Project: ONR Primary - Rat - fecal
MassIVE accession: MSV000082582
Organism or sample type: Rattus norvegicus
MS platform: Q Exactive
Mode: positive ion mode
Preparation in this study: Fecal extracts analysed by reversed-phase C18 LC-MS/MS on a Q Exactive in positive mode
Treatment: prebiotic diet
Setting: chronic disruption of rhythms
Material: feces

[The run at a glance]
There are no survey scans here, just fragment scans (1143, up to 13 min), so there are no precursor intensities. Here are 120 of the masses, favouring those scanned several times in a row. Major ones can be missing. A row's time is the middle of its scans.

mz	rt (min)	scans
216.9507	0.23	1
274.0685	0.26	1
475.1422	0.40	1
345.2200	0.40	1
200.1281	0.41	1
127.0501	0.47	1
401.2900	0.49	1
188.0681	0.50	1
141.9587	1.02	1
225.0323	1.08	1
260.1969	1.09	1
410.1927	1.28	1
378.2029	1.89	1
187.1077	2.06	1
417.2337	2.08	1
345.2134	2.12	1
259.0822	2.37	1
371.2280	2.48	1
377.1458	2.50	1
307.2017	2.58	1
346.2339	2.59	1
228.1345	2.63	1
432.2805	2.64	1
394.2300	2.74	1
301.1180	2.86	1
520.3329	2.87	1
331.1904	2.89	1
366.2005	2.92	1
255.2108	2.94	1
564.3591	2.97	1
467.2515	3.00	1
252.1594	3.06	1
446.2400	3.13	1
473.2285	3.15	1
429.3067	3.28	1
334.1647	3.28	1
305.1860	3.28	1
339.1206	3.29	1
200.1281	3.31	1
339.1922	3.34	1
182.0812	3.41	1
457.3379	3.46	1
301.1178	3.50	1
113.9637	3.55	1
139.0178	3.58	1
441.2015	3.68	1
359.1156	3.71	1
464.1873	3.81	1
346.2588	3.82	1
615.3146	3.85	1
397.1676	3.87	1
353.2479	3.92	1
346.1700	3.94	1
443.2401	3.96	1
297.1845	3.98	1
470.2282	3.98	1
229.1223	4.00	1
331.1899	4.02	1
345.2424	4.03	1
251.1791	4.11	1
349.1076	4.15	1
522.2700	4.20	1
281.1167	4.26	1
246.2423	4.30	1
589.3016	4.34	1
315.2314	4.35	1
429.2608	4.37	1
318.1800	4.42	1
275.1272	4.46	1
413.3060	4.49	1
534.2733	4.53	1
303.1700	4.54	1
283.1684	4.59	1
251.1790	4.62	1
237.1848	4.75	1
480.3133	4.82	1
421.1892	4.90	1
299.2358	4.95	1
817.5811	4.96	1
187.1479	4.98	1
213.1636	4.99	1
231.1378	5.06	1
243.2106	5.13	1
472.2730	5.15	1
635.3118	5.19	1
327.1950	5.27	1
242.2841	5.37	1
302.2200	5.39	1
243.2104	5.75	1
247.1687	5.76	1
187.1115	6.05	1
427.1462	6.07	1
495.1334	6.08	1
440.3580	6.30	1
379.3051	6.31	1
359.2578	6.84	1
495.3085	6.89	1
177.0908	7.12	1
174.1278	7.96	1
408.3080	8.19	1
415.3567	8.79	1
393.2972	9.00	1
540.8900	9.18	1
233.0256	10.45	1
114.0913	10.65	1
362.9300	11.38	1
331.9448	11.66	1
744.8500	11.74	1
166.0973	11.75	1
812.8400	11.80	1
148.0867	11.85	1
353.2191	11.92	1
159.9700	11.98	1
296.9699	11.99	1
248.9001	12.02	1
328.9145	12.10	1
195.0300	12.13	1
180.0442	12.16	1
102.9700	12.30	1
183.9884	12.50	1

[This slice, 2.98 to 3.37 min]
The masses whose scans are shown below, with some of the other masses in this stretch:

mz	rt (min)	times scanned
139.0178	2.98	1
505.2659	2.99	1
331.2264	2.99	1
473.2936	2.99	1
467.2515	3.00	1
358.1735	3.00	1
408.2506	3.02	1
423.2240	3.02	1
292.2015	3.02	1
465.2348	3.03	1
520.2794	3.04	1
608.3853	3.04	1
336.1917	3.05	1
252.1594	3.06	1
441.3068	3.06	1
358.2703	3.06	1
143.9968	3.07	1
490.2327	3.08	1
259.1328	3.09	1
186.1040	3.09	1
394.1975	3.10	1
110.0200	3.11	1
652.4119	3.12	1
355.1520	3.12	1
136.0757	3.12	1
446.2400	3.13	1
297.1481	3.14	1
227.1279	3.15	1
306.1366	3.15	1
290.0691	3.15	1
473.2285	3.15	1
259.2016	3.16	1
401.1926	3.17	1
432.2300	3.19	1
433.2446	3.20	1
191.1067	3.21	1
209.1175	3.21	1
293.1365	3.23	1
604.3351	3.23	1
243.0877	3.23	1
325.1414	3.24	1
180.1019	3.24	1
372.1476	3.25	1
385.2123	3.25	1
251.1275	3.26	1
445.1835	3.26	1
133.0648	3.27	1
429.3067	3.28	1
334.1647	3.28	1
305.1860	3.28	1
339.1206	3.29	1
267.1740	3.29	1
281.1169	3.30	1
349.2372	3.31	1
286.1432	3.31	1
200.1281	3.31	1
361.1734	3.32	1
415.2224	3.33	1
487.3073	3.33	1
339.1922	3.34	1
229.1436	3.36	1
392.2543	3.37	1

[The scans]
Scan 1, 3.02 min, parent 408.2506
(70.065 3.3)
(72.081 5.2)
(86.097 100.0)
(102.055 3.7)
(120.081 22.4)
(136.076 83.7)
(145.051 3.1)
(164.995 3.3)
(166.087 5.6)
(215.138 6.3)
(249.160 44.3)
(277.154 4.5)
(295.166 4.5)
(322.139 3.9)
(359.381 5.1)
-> [M+H]+ of C21H33N3O5; a weak lead is Tyr-Leu-Ile, CCC(C)C(NC(=O)C(CC(C)C)NC(=O)C(N)Cc1ccc(O)cc1)C(=O)O or something close to it. Confidence 0.52.
Peak formulas, by exact mass:
  m/z 72.081 C4H10N+
  m/z 86.097 C5H12N+
  m/z 120.081 C8H10N+
  m/z 136.076 C8H10NO+
  m/z 166.087 C9H12NO2+
  m/z 215.138 C10H19N2O3+
  m/z 249.160 C14H21N2O2+
  m/z 277.154 C15H21N2O3+
  m/z 295.166 C15H23N2O4+
Possible structures for C21H33N3O5 [M+H]+ (probability):
  Tyr-Leu-Leu, CC(C)CC(NC(=O)C(CC(C)C)NC(=O)C(N)Cc1ccc(O)cc1)C(=O)O (0.04)
  Tyr-Leu-Ile, CCC(C)C(NC(=O)C(CC(C)C)NC(=O)C(N)Cc1ccc(O)cc1)C(=O)O (0.04)
  Neurotensin 11-13, CCC(C)C(NC(=O)C(N)Cc1ccc(O)cc1)C(=O)NC(CC(C)C)C(=O)O (0.03)
  Leu-Tyr-Ile, CCC(C)C(NC(=O)C(Cc1ccc(O)cc1)NC(=O)C(N)CC(C)C)C(=O)O (0.03)
  other (0.86)

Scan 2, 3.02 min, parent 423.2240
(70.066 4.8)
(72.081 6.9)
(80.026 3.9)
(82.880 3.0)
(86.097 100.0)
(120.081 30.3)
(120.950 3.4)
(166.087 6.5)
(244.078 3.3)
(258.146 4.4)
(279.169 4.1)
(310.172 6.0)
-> Likely formula C20H30N4O6 ([M+H]+, ion C20H31N4O6+). Confidence 0.98. Class: Polypeptides.
Peak formulas, by exact mass:
  m/z 70.066 C4H8N+
  m/z 72.081 C4H10N+
  m/z 86.097 C5H12N+
  m/z 120.081 C8H10N+
  m/z 166.087 C9H12NO2+

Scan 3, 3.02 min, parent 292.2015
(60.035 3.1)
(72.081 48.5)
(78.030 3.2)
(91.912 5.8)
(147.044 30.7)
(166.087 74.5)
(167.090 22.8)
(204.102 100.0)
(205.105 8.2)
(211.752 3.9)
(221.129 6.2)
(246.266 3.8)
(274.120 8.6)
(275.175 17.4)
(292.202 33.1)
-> The ion is C16H26N3O2+. Confidence 0.99.
Peak formulas, by exact mass:
  m/z 72.081 C4H10N+
  m/z 147.044 C9H7O2+
  m/z 166.087 C9H12NO2+
  m/z 204.102 C12H14NO2+ (C4H12N2 lost)
  m/z 221.129 C12H17N2O2+ (C4H9N lost)
  m/z 275.175 C16H23N2O2+ (NH3 lost)
  m/z 292.202 C16H26N3O2+ (precursor)
Possible structures for C16H25N3O2 [M+H]+ (probability):
  NCCCCNCCCNC(=O)C=Cc1ccc(O)cc1 (in silico) (0.13)
  p-Coumaroyl spermidine, NCCCNCCCCNC(=O)C=Cc1ccc(O)cc1 (0.07)
  other (0.80)

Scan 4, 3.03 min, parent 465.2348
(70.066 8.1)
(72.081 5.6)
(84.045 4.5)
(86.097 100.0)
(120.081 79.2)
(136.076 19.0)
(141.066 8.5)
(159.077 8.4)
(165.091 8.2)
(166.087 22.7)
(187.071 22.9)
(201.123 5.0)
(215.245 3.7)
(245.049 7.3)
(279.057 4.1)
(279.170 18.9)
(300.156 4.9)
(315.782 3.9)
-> Likely formula C22H32N4O7 ([M+H]+, ion C22H33N4O7+). Confidence 0.98. Class: Polypeptides.
Peak formulas, by exact mass:
  m/z 70.066 C4H8N+
  m/z 72.081 C4H10N+
  m/z 84.045 C4H6NO+
  m/z 86.097 C5H12N+
  m/z 120.081 C8H10N+
  m/z 136.076 C8H10NO+
  m/z 141.066 C6H9N2O2+
  m/z 159.077 C6H11N2O3+
  m/z 165.091 C10H13O2+
  m/z 166.087 C9H12NO2+
  m/z 187.071 C7H11N2O4+
  m/z 201.123 C9H17N2O3+
  m/z 279.170 C15H23N2O3+
  m/z 300.156 C13H22N3O5+

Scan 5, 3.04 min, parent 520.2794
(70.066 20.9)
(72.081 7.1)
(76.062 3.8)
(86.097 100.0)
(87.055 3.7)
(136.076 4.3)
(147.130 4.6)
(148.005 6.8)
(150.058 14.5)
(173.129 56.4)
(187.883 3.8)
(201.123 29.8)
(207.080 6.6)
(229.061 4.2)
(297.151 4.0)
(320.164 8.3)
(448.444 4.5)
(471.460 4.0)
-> Likely formula C22H41N5O7S ([M+H]+, ion C22H42N5O7S+). Confidence 0.96.
Peak formulas, by exact mass:
  m/z 70.066 C4H8N+
  m/z 72.081 C4H10N+
  m/z 86.097 C5H12N+
  m/z 136.076 C8H10NO+
  m/z 150.058 C5H12NO2S+
  m/z 173.129 C8H17N2O2+
  m/z 201.123 C9H17N2O3+
  m/z 320.164 C13H26N3O4S+

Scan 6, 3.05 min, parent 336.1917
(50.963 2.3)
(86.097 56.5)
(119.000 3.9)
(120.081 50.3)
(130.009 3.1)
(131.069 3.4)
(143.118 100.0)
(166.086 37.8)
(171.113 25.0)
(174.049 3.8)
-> Likely formula C17H25N3O4 ([M+H]+, ion C17H26N3O4+). Confidence 1.00.
Peak formulas, by exact mass:
  m/z 86.097 C5H12N+
  m/z 120.081 C8H10N+
  m/z 143.118 C7H15N2O+
  m/z 166.086 C9H12NO2+
  m/z 171.113 C8H15N2O2+
Possible structures for C17H25N3O4 [M+H]+ (probability):
  Gly-Leu-Phe, CC(C)CC(NC(=O)CN)C(=O)NC(Cc1ccccc1)C(=O)O (0.20)
  Leu-Gly-Phe, CC(C)CC(N)C(=O)NCC(=O)NC(Cc1ccccc1)C(=O)O (0.05)
  Val-Ala-Phe, CC(NC(=O)C(N)C(C)C)C(=O)NC(Cc1ccccc1)C(=O)O (0.04)
  other (0.71)

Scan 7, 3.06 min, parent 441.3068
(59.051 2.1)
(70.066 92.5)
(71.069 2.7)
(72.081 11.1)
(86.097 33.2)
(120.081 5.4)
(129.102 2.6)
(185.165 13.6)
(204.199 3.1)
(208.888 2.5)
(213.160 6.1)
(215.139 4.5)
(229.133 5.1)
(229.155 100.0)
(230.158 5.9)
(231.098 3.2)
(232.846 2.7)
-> Likely formula C22H40N4O5 ([M+H]+, ion C22H41N4O5+). Confidence 0.97.
Peak formulas, by exact mass:
  m/z 70.066 C4H8N+
  m/z 72.081 C4H10N+
  m/z 86.097 C5H12N+
  m/z 120.081 C8H10N+
  m/z 185.165 C10H21N2O+
  m/z 213.160 C11H21N2O2+
  m/z 215.139 C10H19N2O3+
  m/z 229.133 C14H17N2O+
  m/z 229.155 C11H21N2O3+
Possible structures for C22H40N4O5 [M+H]+ (probability):
  CCC(C)C(N)C(=O)NC(C(=O)N1CCCC1C(=O)NC(C(=O)O)C(C)CC)C(C)C (in silico) (0.13)
  other (0.87)

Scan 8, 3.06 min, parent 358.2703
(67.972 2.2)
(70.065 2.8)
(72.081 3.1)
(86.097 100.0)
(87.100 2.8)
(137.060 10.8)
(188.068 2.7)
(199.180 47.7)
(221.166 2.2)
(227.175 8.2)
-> Likely formula C18H35N3O4 ([M+H]+, ion C18H36N3O4+). Confidence 0.98.
Peak formulas, by exact mass:
  m/z 86.097 C5H12N+
  m/z 137.060 C8H9O2+
  m/z 199.180 C11H23N2O+
  m/z 227.175 C12H23N2O2+
Possible structures for C18H35N3O4 [M+H]+ (probability):
  Leu-leu-leu, CC(C)CC(N)C(=O)NC(CC(C)C)C(=O)NC(CC(C)C)C(=O)O (0.15)
  Ile-Ile-Ile, CCC(C)C(N)C(=O)NC(C(=O)NC(C(=O)O)C(C)CC)C(C)CC (0.04)
  other (0.81)

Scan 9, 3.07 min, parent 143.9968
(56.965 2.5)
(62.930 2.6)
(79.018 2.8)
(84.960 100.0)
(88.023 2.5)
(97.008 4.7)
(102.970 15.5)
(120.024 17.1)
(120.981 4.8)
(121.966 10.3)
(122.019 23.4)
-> Likely inorganic or metal-containing ion. A better scan would help confirm this. Confidence 0.78.

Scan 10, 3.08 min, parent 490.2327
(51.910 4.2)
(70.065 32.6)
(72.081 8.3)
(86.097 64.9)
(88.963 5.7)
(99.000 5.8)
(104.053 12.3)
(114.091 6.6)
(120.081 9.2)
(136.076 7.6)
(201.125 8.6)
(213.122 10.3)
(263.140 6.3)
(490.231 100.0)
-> Ion formula probably C26H33N3NaO5+. A better scan would help confirm this. Confidence 0.56.
Peak formulas, by exact mass:
  m/z 70.065 C4H8N+
  m/z 72.081 C4H10N+
  m/z 86.097 C5H12N+
  m/z 114.091 C6H12NO+
  m/z 120.081 C8H10N+
  m/z 136.076 C8H10NO+
  m/z 201.125 C12H18NaO+
  m/z 263.140 C14H19N2O3+
  m/z 490.231 C26H33N3NaO5+ (precursor)

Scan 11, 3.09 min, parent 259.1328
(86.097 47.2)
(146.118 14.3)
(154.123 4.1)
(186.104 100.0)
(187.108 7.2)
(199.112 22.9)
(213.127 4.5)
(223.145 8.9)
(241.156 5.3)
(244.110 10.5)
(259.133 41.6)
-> Losses from the precursor: C2H4O2 to 199.112. Fragments with one fitting formula: 86.097 C5H12N+. Commonly read as 86.097 (leucine or isoleucine immonium), though other structures fit. No confident formula. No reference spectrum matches.

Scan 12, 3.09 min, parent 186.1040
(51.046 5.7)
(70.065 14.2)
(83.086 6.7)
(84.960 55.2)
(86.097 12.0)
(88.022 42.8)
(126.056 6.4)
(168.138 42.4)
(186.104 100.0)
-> Fragments with one fitting formula: 86.097 C5H12N+, 83.086 C6H11+, 70.065 C4H8N+. Commonly read as 86.097 (leucine or isoleucine immonium), 70.065 (proline immonium), though other structures fit. No confident formula. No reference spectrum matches.

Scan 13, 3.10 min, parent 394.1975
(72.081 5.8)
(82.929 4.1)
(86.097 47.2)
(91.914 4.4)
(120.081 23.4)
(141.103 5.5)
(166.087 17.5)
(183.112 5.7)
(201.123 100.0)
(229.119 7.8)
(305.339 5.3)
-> [M+H]+ of C19H27N3O6; a weak lead is Asp-Ile-Phe, CCC(C)C(NC(=O)C(N)CC(=O)O)C(=O)NC(Cc1ccccc1)C(=O)O or something close to it. Confidence 0.52. Class: Polypeptides.
Peak formulas, by exact mass:
  m/z 72.081 C4H10N+
  m/z 86.097 C5H12N+
  m/z 120.081 C8H10N+
  m/z 141.103 C7H13N2O+
  m/z 166.087 C9H12NO2+
  m/z 183.112 C9H15N2O2+
  m/z 201.123 C9H17N2O3+
  m/z 229.119 C10H17N2O4+

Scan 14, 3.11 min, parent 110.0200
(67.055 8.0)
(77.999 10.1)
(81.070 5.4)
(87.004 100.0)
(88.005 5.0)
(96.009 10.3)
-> Likely inorganic or metal-containing ion. A better scan would help confirm this. Confidence 0.90.

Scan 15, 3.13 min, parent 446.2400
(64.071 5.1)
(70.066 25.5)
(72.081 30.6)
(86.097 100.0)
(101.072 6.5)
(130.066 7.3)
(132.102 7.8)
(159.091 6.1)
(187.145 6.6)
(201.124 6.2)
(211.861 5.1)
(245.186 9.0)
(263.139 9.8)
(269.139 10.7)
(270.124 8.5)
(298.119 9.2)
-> Fragments with one fitting formula: 159.091 C10H11N2+, 132.102 C6H14NO2+, 86.097 C5H12N+, 72.081 C4H10N+, 70.066 C4H8N+. Commonly read as 86.097 (leucine or isoleucine immonium), 70.066 (proline immonium), though other structures fit. Candidate ion formulas, none certain: C22H32N5O5+ 0.22. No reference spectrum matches.

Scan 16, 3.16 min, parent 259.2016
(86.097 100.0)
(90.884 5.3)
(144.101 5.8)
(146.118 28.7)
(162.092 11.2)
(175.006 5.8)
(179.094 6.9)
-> Likely formula C13H26N2O3 ([M+H]+, ion C13H27N2O3+). Confidence 0.94.
Peak formulas, by exact mass:
  m/z 86.097 C5H12N+
  m/z 144.101 C7H14NO2+
  m/z 146.118 C7H16NO2+
Possible structures for C13H26N2O3 [M+H]+ (probability):
  Leu-leu-ome, COC(=O)C(CC(C)C)NC(=O)C(N)CC(C)C (0.27)
  methyl 2-(3-isopentylureido)-3-methylpentanoate, CCC(C)C(NC(=O)NCCC(C)C)C(=O)OC (0.05)
  CCC(C)C(NC(=O)C(N)CC(C)C)C(=O)OC (in silico) (0.03)
  other (0.65)

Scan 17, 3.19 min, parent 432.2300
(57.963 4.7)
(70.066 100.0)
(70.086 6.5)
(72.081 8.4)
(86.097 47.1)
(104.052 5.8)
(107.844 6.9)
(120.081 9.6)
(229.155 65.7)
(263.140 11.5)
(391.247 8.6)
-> Fragments with one fitting formula: 120.081 C8H10N+, 86.097 C5H12N+, 72.081 C4H10N+, 70.066 C4H8N+. Commonly read as 86.097 (leucine or isoleucine immonium), 70.066 (proline immonium), though other structures fit. No confident formula. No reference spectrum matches.

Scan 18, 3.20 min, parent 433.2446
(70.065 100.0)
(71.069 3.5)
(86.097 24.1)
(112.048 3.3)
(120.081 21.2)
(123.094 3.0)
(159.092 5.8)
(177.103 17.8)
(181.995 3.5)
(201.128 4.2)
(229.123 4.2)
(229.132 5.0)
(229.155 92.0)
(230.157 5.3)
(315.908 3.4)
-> Likely formula C22H32N4O5 ([M+H]+, ion C22H33N4O5+). Confidence 0.97.
Peak formulas, by exact mass:
  m/z 70.065 C4H8N+
  m/z 86.097 C5H12N+
  m/z 120.081 C8H10N+
  m/z 159.092 C10H11N2+
  m/z 177.103 C10H13N2O+
  m/z 201.128 C14H17O+
  m/z 229.123 C15H17O2+
  m/z 229.155 C11H21N2O3+
Possible structures for C22H32N4O5 [M+H]+ (probability):
  CCC(C)C(NC(=O)C1CCCN1C(=O)C(Cc1ccccc1)NC(=O)CN)C(=O)O (in silico) (0.09)
  CC(C)CC(NC(=O)C1CCCN1C(=O)C(Cc1ccccc1)NC(=O)CN)C(=O)O (in silico) (0.04)
  other (0.87)

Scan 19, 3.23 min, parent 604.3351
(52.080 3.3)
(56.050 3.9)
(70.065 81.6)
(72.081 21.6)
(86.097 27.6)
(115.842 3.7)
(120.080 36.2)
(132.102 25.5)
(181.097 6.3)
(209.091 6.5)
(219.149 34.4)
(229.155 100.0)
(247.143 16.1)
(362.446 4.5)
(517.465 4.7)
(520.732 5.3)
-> Likely formula C30H45N5O8 ([M+H]+, ion C30H46N5O8+). Confidence 0.90. Class: Polypeptides.
Peak formulas, by exact mass:
  m/z 70.065 C4H8N+
  m/z 72.081 C4H10N+
  m/z 86.097 C5H12N+
  m/z 120.080 C8H10N+
  m/z 132.102 C6H14NO2+
  m/z 181.097 C9H13N2O2+
  m/z 219.149 C13H19N2O+
  m/z 229.155 C11H21N2O3+
  m/z 247.143 C14H19N2O2+

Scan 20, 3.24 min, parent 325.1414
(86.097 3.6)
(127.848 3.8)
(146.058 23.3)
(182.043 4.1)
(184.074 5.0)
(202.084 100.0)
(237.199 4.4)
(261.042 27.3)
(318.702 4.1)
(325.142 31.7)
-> Ion formula probably C18H22NaO4+. Another ion of the same compound would help confirm this. Some main peaks are unassigned, so the spectrum may be mixed.

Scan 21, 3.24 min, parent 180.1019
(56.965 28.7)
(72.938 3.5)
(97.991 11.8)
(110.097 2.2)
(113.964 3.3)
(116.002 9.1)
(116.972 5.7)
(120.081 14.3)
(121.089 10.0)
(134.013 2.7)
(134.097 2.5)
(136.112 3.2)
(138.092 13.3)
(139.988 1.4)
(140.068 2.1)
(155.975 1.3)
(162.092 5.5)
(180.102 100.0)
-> The ion is C10H14NO2+.

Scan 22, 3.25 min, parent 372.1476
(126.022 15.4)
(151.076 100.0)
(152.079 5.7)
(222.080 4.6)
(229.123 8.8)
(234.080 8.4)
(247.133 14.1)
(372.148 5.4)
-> Likely formula C17H25NO6S ([M+H]+, ion C17H26NO6S+). Confidence 0.98. Class: Benzopyrans.
Peak formulas, by exact mass:
  m/z 126.022 C2H8NO3S+
  m/z 151.076 C9H11O2+
  m/z 222.080 C8H16NO4S+
  m/z 229.123 C15H17O2+
  m/z 234.080 C9H16NO4S+
  m/z 247.133 C15H19O3+
  m/z 372.148 C17H26NO6S+ (precursor)
Possible structures for C17H25NO6S [M+H]+ (probability):
  Cc1c(O)cc2c(c1C)OC(C)(CCC(=O)NCCS(=O)(=O)O)CC2 (in silico) (0.20)
  other (0.80)

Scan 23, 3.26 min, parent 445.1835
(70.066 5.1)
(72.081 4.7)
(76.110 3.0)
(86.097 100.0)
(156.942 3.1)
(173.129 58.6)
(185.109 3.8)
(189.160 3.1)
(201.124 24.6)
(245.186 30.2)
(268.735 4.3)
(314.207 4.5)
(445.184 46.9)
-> Fragments with one fitting formula: 173.129 C8H17N2O2+, 86.097 C5H12N+, 70.066 C4H8N+. Commonly read as 86.097 (leucine or isoleucine immonium), though other structures fit. No confident formula. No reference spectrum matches.

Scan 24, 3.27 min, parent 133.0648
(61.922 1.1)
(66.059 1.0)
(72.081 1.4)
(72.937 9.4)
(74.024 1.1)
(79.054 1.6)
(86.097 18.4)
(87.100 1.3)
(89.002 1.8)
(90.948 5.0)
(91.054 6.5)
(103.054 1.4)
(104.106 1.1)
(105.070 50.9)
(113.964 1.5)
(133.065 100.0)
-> Losses from the precursor: CO to 105.070, C2H2O to 91.054. Fragments with one fitting formula: 105.070 C8H9+, 91.054 C7H7+, 86.097 C5H12N+. Commonly read as 86.097 (leucine or isoleucine immonium), though other structures fit. No confident formula. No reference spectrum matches.

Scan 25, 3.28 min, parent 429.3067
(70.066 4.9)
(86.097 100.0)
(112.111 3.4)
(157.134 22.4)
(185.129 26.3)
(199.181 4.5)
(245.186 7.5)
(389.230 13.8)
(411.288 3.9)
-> Likely formula C21H40N4O5 ([M+H]+, ion C21H41N4O5+). Confidence 0.96. Class: Polypeptides.
Peak formulas, by exact mass:
  m/z 70.066 C4H8N+
  m/z 86.097 C5H12N+
  m/z 157.134 C8H17N2O+
  m/z 185.129 C9H17N2O2+
  m/z 199.181 C11H23N2O+
  m/z 245.186 C12H25N2O3+
Possible structures for C21H40N4O5 [M+H]+ (probability):
  CC(C)CC(NC(=O)C(CC(C)C)NC(=O)C(CC(C)C)NC(=O)C(C)N)C(=O)O (in silico) (0.09)
  CCC(C)C(NC(=O)C(CC(C)C)NC(=O)C(CC(C)C)NC(=O)C(C)N)C(=O)O (in silico) (0.03)
  other (0.88)

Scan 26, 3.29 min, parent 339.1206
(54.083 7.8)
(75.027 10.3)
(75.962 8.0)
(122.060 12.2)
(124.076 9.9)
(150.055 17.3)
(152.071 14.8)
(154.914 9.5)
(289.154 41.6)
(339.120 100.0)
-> The ion is C18H20NaO5+. Another ion of the same compound would help confirm this.

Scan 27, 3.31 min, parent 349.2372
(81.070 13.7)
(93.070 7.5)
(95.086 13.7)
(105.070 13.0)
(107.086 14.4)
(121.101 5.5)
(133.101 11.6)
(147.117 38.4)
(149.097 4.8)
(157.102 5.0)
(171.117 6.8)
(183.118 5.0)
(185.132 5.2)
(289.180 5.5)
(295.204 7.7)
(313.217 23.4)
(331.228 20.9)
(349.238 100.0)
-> [M+H]+ of C21H32O4; a weak lead is Alfadolone, CC12CC(=O)C3C(CCC4CC(O)CCC43C)C1CCC2C(=O)CO or something close to it. Confidence 0.66.
Peak formulas, by exact mass:
  m/z 81.070 C6H9+
  m/z 93.070 C7H9+
  m/z 95.086 C7H11+
  m/z 105.070 C8H9+
  m/z 107.086 C8H11+
  m/z 121.101 C9H13+
  m/z 133.101 C10H13+
  m/z 147.117 C11H15+
  m/z 149.097 C10H13O+
  m/z 157.102 C12H13+
  m/z 171.117 C13H15+
  m/z 183.118 C14H15+
  m/z 185.132 C14H17+
  m/z 289.180 C18H25O3+ (C3H8O lost)
  m/z 313.217 C21H29O2+ (2 H2O lost)
  m/z 331.228 C21H31O3+ (H2O lost)
  m/z 349.238 C21H33O4+ (precursor)
Possible structures for C21H32O4 [M+H]+ (probability):
  Alfadolone, CC12CC(=O)C3C(CCC4CC(O)CCC43C)C1CCC2C(=O)CO (0.45)
  CC(=O)C1(O)CCC2C3CCC4CC(O)CCC4(C)C3C(=O)CC21C (0.20)
  CC(=O)C1CCC2C3CCC4CC(O)C(O)CC4(C)C3C(=O)CC12C (0.07)
  other (0.28)

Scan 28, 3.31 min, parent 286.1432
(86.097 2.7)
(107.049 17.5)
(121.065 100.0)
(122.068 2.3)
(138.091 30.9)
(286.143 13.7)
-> Likely 3-(4-hydroxyphenyl)-N-[2-(4-hydroxyphenyl)ethyl]propanamide, O=C(CCc1ccc(O)cc1)NCCc1ccc(O)cc1 (C17H19NO3, [M+H]+). Confidence 0.72. Class: Phenols.
Peak formulas, by exact mass:
  m/z 107.049 C7H7O+ hydroxybenzyl
  m/z 121.065 C8H9O+ (*CCc1ccc(O)cc1)
  m/z 138.091 C8H12NO+ (*NCCc1ccc(O)cc1)
  m/z 286.143 C17H20NO3+ (precursor)
Possible structures for C17H19NO3 [M+H]+ (probability):
  3-(4-hydroxyphenyl)-N-[2-(4-hydroxyphenyl)ethyl]propanamide, O=C(CCc1ccc(O)cc1)NCCc1ccc(O)cc1 (0.72)
  other (0.28)

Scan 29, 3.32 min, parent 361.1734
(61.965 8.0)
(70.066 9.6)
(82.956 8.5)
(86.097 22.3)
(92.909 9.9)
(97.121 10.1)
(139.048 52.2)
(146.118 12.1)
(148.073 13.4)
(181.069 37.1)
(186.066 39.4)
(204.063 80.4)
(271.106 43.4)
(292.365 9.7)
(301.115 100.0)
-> Fragments with one fitting formula: 146.118 C7H16NO2+, 86.097 C5H12N+, 70.066 C4H8N+. Commonly read as 86.097 (leucine or isoleucine immonium), though other structures fit. No confident formula. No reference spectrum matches.

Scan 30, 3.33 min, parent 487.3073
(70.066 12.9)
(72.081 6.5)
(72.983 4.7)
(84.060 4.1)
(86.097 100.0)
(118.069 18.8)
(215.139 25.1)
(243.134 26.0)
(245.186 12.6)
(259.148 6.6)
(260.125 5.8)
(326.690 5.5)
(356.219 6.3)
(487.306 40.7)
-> Fragments with one fitting formula: 86.097 C5H12N+, 72.081 C4H10N+, 70.066 C4H8N+. Commonly read as 86.097 (leucine or isoleucine immonium), though other structures fit. No confident formula. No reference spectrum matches.

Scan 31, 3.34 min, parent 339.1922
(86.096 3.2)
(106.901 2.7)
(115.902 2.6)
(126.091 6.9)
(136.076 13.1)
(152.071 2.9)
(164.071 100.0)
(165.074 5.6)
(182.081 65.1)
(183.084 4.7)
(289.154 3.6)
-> Ion formula probably C20H28NaO3+. Another ion of the same compound would help confirm this. Some main peaks are unassigned, so the spectrum may be mixed.

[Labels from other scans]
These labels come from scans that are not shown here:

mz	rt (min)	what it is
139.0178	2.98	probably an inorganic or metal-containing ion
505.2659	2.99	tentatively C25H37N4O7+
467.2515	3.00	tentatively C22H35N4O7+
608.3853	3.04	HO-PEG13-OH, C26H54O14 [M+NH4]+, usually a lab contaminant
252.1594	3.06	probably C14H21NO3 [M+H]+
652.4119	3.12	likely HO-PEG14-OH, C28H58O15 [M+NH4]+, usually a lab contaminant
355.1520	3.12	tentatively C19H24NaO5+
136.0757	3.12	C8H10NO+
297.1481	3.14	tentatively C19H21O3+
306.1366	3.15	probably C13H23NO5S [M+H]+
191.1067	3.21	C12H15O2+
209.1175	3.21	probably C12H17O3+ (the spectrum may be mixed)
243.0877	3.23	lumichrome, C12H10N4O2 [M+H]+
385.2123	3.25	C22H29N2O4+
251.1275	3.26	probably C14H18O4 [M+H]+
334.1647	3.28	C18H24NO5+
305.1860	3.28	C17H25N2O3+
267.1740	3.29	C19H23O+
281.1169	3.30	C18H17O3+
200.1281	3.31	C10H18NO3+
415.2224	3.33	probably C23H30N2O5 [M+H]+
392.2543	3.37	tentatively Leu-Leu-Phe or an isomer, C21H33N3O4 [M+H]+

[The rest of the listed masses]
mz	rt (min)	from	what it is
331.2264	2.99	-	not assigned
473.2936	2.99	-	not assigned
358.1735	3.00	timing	probably [M+Na]+ of the molecule that gives 336.1917 (C17H25N3O4)
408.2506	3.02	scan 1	tentatively Tyr-Leu-Ile or an isomer, C21H33N3O5 [M+H]+
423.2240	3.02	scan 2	probably C20H30N4O6 [M+H]+
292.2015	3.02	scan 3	C16H26N3O2+
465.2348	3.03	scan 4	probably C22H32N4O7 [M+H]+
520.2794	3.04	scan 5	probably C22H41N5O7S [M+H]+
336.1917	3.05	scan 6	probably C17H25N3O4 [M+H]+
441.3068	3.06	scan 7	probably C22H40N4O5 [M+H]+
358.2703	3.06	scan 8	probably C18H35N3O4 [M+H]+
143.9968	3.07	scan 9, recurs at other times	probably an inorganic or metal-containing ion (perhaps background, or a peak's tail)
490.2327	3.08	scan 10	tentatively C26H33N3NaO5+
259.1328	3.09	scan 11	not assigned
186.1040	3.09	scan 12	not assigned
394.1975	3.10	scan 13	tentatively Asp-Ile-Phe or an isomer, C19H27N3O6 [M+H]+
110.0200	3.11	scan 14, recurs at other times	probably an inorganic or metal-containing ion (perhaps background, or a peak's tail)
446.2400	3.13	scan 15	not assigned
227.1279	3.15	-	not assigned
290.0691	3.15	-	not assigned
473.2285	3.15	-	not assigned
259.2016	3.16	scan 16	probably C13H26N2O3 [M+H]+
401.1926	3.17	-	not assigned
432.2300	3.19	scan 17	not assigned
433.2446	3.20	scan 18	probably C22H32N4O5 [M+H]+
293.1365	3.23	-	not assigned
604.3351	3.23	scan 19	probably C30H45N5O8 [M+H]+
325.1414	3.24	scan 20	tentatively C18H22NaO4+ (the spectrum may be mixed)
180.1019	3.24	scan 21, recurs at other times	probably C10H14NO2+ (perhaps background, or a peak's tail)
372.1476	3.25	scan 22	probably C17H25NO6S [M+H]+
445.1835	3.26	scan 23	not assigned
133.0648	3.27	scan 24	not assigned
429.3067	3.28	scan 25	probably C21H40N4O5 [M+H]+
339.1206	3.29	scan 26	probably C18H20NaO5+
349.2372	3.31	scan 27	tentatively Alfadolone or an isomer, C21H32O4 [M+H]+
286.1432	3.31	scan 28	likely 3-(4-hydroxyphenyl)-N-[2-(4-hydroxyphenyl)ethyl]propanamide, C17H19NO3 [M+H]+
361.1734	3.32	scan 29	not assigned
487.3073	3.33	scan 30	not assigned
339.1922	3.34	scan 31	tentatively C20H28NaO3+ (the spectrum may be mixed)
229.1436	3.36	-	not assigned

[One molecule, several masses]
- At 3.05 min, 2 masses probably come from one molecule, C17H25N3O4: 336.1917 [M+H]+ and 358.1735 [M+Na]+.